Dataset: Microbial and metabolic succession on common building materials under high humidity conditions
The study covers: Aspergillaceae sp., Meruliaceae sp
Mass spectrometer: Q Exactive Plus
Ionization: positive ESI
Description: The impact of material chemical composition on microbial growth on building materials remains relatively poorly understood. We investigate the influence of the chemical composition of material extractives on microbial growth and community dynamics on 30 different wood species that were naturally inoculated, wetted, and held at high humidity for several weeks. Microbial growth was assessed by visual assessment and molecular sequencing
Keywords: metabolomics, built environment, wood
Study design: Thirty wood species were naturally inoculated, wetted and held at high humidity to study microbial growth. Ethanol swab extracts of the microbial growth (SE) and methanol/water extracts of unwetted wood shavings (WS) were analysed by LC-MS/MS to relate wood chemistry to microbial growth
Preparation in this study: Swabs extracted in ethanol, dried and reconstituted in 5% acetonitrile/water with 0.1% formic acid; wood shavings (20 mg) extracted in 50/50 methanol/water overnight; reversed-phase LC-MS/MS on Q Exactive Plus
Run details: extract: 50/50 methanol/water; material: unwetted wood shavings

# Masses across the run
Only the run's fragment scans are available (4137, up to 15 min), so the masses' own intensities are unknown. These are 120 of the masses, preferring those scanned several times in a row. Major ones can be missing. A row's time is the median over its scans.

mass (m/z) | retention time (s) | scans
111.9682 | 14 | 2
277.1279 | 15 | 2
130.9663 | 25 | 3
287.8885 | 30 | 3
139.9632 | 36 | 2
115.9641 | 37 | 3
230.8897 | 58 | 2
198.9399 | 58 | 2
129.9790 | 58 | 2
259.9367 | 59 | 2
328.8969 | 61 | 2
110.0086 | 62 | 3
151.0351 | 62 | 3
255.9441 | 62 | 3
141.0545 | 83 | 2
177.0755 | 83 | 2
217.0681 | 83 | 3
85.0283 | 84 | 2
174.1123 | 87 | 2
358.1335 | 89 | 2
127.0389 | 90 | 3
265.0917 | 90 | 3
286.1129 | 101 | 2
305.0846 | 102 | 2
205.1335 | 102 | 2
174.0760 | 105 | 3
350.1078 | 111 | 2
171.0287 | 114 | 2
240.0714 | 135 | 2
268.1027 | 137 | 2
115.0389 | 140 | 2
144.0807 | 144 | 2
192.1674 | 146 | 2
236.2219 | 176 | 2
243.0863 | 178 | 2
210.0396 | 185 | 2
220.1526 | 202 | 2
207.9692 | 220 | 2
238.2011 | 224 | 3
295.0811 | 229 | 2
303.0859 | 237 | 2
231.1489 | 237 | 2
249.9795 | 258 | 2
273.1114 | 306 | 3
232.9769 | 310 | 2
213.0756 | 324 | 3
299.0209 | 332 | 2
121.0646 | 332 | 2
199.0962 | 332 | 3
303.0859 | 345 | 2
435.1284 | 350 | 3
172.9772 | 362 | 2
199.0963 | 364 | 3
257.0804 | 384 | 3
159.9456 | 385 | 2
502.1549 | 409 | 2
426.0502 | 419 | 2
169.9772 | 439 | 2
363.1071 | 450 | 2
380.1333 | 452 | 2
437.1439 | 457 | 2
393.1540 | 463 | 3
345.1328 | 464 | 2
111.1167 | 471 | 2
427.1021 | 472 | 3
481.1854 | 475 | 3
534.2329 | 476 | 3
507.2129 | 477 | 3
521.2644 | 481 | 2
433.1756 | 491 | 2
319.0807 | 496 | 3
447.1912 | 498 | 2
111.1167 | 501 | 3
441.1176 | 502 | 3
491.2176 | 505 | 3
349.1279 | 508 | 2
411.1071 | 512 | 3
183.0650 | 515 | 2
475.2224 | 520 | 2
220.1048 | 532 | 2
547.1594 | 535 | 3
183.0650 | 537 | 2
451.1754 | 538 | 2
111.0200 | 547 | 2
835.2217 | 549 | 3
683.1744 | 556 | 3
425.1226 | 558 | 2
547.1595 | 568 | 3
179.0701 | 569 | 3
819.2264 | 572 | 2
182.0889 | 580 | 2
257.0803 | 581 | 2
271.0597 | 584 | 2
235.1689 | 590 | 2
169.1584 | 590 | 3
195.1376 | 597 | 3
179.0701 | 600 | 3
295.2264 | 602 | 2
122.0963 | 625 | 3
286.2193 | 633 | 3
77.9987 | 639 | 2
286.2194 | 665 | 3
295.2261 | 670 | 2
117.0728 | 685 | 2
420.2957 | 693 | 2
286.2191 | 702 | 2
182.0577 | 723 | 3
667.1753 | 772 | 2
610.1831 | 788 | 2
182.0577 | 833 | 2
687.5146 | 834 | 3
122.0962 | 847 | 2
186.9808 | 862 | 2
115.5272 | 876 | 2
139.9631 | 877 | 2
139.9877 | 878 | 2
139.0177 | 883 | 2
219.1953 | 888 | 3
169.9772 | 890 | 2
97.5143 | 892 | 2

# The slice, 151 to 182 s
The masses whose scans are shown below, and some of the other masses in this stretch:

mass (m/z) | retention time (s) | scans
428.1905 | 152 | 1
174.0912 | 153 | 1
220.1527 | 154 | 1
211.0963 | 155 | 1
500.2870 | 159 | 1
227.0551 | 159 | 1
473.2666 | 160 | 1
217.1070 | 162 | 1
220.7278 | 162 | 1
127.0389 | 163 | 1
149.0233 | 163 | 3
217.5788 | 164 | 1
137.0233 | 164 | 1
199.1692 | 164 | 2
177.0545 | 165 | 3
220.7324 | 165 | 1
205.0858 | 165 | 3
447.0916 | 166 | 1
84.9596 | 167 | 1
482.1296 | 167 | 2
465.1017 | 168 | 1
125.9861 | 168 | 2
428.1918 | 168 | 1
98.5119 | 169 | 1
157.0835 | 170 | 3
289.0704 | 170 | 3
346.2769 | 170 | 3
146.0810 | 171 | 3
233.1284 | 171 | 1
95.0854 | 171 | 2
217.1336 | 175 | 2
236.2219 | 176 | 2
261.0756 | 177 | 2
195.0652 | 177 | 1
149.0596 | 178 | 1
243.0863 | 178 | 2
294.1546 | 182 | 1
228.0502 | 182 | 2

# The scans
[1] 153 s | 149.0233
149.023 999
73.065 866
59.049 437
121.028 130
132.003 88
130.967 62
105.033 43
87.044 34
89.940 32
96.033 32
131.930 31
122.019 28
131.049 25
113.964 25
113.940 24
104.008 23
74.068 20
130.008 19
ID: Tentative composition C8H5O3+. May be an in-source fragment. Some main peaks are unassigned, so the spectrum may be mixed.

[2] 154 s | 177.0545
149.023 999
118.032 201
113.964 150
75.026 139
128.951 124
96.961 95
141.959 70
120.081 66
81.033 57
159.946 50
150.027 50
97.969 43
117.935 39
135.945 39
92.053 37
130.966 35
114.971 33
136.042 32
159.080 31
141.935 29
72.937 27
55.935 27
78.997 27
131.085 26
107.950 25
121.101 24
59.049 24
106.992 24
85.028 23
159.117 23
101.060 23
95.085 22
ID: Tentatively Monoethyl phthalate, CCOC(=O)c1ccccc1C(=O)O (C10H10O4, [M+H-H2O]+). Estimated probability 0.50.
Possible structures for C10H10O4 [M+H-H2O]+ (probability): Monoethyl phthalate, CCOC(=O)c1ccccc1C(=O)O (0.50); none of these (0.50)
Annotated peaks: 149.023 C8H5O3+ (C2H4 lost); 81.033 C5H5O+ (C5H4O2 lost)

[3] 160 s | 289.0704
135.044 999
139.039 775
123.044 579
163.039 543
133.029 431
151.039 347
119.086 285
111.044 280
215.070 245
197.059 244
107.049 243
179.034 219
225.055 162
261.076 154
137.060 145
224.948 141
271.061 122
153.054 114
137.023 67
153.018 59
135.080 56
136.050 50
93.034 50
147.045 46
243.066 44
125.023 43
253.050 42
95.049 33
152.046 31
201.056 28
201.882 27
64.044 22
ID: Ion C15H13O6+, likely [M+H]+ of C15H12O6; structure open. Estimated probability 0.98.
Possible structures for C15H12O6 [M+H]+ (probability): O=C1c2cc(O)c(O)cc2OCC1c1ccc(O)c(O)c1 (in silico) (0.06); O=C1c2ccc(O)cc2OCC1c1cc(O)c(O)c(O)c1 (0.05); O=C1c2cc(O)cc(O)c2OCC1c1ccc(O)c(O)c1 (0.03); none of these (0.86)
Annotated peaks: 261.076 C14H13O5+ (CO lost); 253.050 C15H9O4+ (2 H2O lost); 243.066 C14H11O4+ (CH2O2 lost); 225.055 C14H9O3+ (CH2O2 + H2O lost); 215.070 C13H11O3+ (C2H2O3 lost); 197.059 C13H9O2+ (C2H4O4 lost); 179.034 C9H7O4+; 163.039 C9H7O3+; 153.054 C8H9O3+; 153.018 C7H5O4+; 151.039 C8H7O3+; 147.045 C9H7O2+; 139.039 C7H7O3+; 137.060 C8H9O2+; 137.023 C7H5O3+; 135.044 C8H7O2+; 133.029 C8H5O2+; 125.023 C6H5O3+; 123.044 C7H7O2+; 111.044 C6H7O2+; 107.049 C7H7O+; 93.034 C6H5O+

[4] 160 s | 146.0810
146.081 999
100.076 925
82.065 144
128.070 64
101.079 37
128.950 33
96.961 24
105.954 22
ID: Ion C6H12NO3+, likely [M+H]+ of C6H11NO3; structure open. Estimated probability 0.98. Class: Carboxylic acids and derivatives.
Possible structures for C6H11NO3 [M+H]+ (probability): CN1CC(O)CC1C(=O)O (0.07); O=C(O)C1CCC(O)CN1 (0.06); none of these (0.87)
Annotated peaks: 146.081 C6H12NO3+ precursor; 128.070 C6H10NO2+ (H2O lost); 100.076 C5H10NO+ (CH2O2 lost); 82.065 C5H8N+ (CH2O2 + H2O lost)

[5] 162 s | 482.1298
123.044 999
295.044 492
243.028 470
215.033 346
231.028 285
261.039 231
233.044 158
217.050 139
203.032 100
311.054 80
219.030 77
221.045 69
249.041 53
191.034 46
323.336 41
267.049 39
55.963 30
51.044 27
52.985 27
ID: Ion C21H24NO12+, likely [M+NH4]+ of C21H20O12; structure open. Estimated probability 0.97.
Annotated peaks: 295.044 C13H11O8+; 261.039 C13H9O6+; 243.028 C13H7O5+; 233.044 C12H9O5+; 231.028 C12H7O5+; 221.045 C11H9O5+; 219.030 C11H7O5+; 217.050 C12H9O4+; 215.033 C12H7O4+; 191.034 C10H7O4+; 123.044 C7H7O2+

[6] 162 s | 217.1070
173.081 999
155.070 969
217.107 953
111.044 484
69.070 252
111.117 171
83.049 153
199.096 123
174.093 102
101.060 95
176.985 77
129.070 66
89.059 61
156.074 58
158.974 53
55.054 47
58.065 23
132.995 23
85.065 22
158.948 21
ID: The ion is C10H17O5+. Estimated probability 0.93.
Annotated peaks: 217.107 C10H17O5+ precursor; 199.096 C10H15O4+ (H2O lost); 173.081 C8H13O4+ (C2H4O lost); 155.070 C8H11O3+ (C2H6O2 lost); 111.117 C8H15+; 111.044 C6H7O2+; 101.060 C5H9O2+; 89.059 C4H9O2+; 83.049 C5H7O+; 69.070 C5H9+; 55.054 C4H7+

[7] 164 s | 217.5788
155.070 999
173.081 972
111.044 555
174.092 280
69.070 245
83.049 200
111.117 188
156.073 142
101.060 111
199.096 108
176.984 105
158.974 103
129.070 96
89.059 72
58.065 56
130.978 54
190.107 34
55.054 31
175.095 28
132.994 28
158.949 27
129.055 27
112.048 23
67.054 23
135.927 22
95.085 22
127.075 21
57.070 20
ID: No annotation.

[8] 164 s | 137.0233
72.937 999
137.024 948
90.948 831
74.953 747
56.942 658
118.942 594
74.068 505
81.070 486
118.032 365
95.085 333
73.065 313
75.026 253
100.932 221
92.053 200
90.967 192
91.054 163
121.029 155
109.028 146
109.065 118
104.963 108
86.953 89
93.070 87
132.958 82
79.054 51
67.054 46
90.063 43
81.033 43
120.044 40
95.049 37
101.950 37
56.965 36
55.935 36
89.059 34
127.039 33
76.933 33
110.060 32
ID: Tentative composition C7H5O3+. Some main peaks are unassigned, so the spectrum may be mixed.

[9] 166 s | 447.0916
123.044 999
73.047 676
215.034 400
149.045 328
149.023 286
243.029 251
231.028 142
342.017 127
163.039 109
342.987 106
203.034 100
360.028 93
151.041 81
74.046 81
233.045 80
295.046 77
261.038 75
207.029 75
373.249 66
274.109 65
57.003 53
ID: Tentative composition C21H19O11+. Estimated probability 0.74.
Annotated peaks: 261.038 C13H9O6+; 243.029 C13H7O5+; 233.045 C12H9O5+; 231.028 C12H7O5+; 215.034 C12H7O4+; 207.029 C10H7O5+; 203.034 C11H7O4+; 163.039 C9H7O3+; 149.045 C5H9O5+; 149.023 C8H5O3+; 123.044 C7H7O2+

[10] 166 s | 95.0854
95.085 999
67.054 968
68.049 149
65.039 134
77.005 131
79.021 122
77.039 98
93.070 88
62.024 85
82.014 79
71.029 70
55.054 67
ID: The ion is C7H11+. Estimated probability 1.00.
Annotated peaks: 95.085 C7H11+ precursor; 67.054 C5H7+ (C2H4 lost); 65.039 C5H5+ (C2H6 lost); 55.054 C4H7+ (C3H4 lost)

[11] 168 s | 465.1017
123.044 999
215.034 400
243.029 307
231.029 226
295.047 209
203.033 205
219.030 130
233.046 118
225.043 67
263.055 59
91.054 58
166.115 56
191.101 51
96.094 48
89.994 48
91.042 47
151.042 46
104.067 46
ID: Elutes with scan 5, and the two masses fit one molecule, C21H20O12, as [M+NH4]+ there and [M+H]+ here. So this ion is probably C21H21O12+.
Annotated peaks: 263.055 C13H11O6+; 243.029 C13H7O5+; 231.029 C12H7O5+; 215.034 C12H7O4+; 203.033 C11H7O4+; 123.044 C7H7O2+; 91.054 C7H7+

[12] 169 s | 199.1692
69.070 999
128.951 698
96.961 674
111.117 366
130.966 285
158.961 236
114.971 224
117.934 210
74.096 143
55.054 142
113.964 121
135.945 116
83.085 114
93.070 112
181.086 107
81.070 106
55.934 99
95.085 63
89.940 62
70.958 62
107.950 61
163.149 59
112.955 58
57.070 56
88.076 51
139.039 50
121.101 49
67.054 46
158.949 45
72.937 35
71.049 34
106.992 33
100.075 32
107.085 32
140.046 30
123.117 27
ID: Ion C12H23O2+, likely [M+H]+ of C12H22O2; structure open. Some main peaks are unassigned, so the spectrum may be mixed.

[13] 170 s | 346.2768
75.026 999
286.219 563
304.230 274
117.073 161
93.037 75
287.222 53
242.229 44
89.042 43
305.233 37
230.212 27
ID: Losses from the precursor: C3H6 to 304.230. Tentative formulas, best first: C19H40NO2S+ 0.25.

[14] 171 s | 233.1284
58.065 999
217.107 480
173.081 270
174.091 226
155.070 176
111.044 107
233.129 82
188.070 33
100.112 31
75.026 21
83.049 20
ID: Tentative composition C13H17N2O2+. Estimated probability 0.63.
Annotated peaks: 233.129 C13H17N2O2+ precursor; 174.091 C11H12NO+ (C2H5NO lost); 111.044 C6H7O2+; 58.065 C3H8N+

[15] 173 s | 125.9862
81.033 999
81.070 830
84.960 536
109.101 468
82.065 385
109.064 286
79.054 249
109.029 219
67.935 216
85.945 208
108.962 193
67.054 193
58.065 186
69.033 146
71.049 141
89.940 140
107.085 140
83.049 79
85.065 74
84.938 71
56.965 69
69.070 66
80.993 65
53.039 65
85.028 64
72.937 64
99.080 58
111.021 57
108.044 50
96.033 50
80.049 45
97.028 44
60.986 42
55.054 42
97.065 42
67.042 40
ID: Not annotated.

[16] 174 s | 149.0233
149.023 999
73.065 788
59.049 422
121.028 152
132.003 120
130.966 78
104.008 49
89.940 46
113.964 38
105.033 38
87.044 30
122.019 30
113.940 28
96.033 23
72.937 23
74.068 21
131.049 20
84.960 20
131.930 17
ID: Tentative composition C8H5O3+. The call may need more than this one scan. Some main peaks are unassigned, so the spectrum may be mixed.

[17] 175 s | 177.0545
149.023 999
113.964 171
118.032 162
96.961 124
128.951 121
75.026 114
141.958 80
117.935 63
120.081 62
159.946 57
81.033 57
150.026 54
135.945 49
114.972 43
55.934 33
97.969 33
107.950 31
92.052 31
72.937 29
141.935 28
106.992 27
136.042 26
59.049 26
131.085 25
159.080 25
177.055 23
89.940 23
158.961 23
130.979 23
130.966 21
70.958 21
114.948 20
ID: Tentatively Monoethyl phthalate, CCOC(=O)c1ccccc1C(=O)O (C10H10O4, [M+H-H2O]+). Estimated probability 0.51.
Possible structures for C10H10O4 [M+H-H2O]+ (probability): Monoethyl phthalate, CCOC(=O)c1ccccc1C(=O)O (0.51); none of these (0.49)
Annotated peaks: 177.055 C10H9O3+ precursor; 149.023 C8H5O3+ (C2H4 lost); 81.033 C5H5O+ (C5H4O2 lost)

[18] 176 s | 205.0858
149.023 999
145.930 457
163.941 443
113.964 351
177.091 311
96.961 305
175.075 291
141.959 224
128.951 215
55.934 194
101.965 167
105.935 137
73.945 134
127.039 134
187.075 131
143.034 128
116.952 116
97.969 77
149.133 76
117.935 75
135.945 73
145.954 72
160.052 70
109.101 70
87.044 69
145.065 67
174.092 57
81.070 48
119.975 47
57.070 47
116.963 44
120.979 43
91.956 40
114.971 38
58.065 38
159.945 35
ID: Tentative composition C12H13O3+. Some main peaks are unassigned, so the spectrum may be mixed.

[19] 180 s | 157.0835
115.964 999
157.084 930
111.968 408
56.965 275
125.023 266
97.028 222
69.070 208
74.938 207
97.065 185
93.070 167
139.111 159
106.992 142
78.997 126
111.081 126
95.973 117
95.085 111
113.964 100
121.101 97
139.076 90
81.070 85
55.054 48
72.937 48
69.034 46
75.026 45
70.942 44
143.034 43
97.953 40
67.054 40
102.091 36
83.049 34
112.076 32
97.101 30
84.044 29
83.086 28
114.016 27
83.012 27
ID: Tentative composition C6H14NaO3+. This scan alone may not settle the call. Some main peaks are unassigned, so the spectrum may be mixed.

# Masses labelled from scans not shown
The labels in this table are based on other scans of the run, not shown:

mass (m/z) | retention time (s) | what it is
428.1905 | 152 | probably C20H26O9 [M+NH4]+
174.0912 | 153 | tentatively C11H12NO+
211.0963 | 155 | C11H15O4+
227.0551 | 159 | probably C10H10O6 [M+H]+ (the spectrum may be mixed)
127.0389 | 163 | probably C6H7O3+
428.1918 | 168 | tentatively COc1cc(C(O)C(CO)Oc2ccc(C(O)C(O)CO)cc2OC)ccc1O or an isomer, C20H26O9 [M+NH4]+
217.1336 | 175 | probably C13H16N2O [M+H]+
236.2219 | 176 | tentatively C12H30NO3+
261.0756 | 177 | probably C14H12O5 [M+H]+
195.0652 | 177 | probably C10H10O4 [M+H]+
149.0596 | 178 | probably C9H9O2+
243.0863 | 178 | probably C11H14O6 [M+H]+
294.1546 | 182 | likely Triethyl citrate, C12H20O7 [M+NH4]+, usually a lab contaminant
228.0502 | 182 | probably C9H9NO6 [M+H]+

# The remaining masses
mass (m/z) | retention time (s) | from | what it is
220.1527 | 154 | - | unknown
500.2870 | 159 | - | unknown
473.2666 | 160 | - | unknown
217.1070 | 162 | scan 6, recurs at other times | C10H17O5+ (perhaps background, or a peak's tail)
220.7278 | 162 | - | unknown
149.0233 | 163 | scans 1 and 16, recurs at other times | tentatively C8H5O3+ (the spectrum may be mixed) (perhaps background, or a peak's tail)
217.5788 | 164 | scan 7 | unknown
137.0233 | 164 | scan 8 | tentatively C7H5O3+ (the spectrum may be mixed)
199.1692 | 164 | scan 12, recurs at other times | probably C12H22O2 [M+H]+ (the spectrum may be mixed) (perhaps background, or a peak's tail)
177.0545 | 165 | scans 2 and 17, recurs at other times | tentatively Monoethyl phthalate, C10H10O4 [M+H-H2O]+, usually a lab contaminant (perhaps background, or a peak's tail)
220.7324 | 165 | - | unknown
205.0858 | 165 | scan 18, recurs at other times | tentatively C12H13O3+ (the spectrum may be mixed) (perhaps background, or a peak's tail)
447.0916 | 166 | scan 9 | tentatively C21H19O11+
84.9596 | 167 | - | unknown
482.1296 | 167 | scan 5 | probably C21H20O12 [M+NH4]+
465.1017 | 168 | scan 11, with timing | probably [M+H]+ of the molecule that gives 482.1296 (C21H20O12)
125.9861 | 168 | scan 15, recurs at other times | unknown (perhaps background, or a peak's tail)
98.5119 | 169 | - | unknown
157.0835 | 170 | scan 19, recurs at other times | tentatively C6H14NaO3+ (the spectrum may be mixed) (perhaps background, or a peak's tail)
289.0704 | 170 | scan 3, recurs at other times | probably C15H12O6 [M+H]+ (perhaps background, or a peak's tail)
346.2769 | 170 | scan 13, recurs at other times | unknown (perhaps background, or a peak's tail)
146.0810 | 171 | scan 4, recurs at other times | probably C6H11NO3 [M+H]+ (perhaps background, or a peak's tail)
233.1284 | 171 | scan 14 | tentatively C13H17N2O2+
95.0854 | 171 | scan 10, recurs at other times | C7H11+ (perhaps background, or a peak's tail)

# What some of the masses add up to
- At 167 s, 2 masses probably come from one molecule, C21H20O12: 482.1296 [M+NH4]+ and 465.1017 [M+H]+.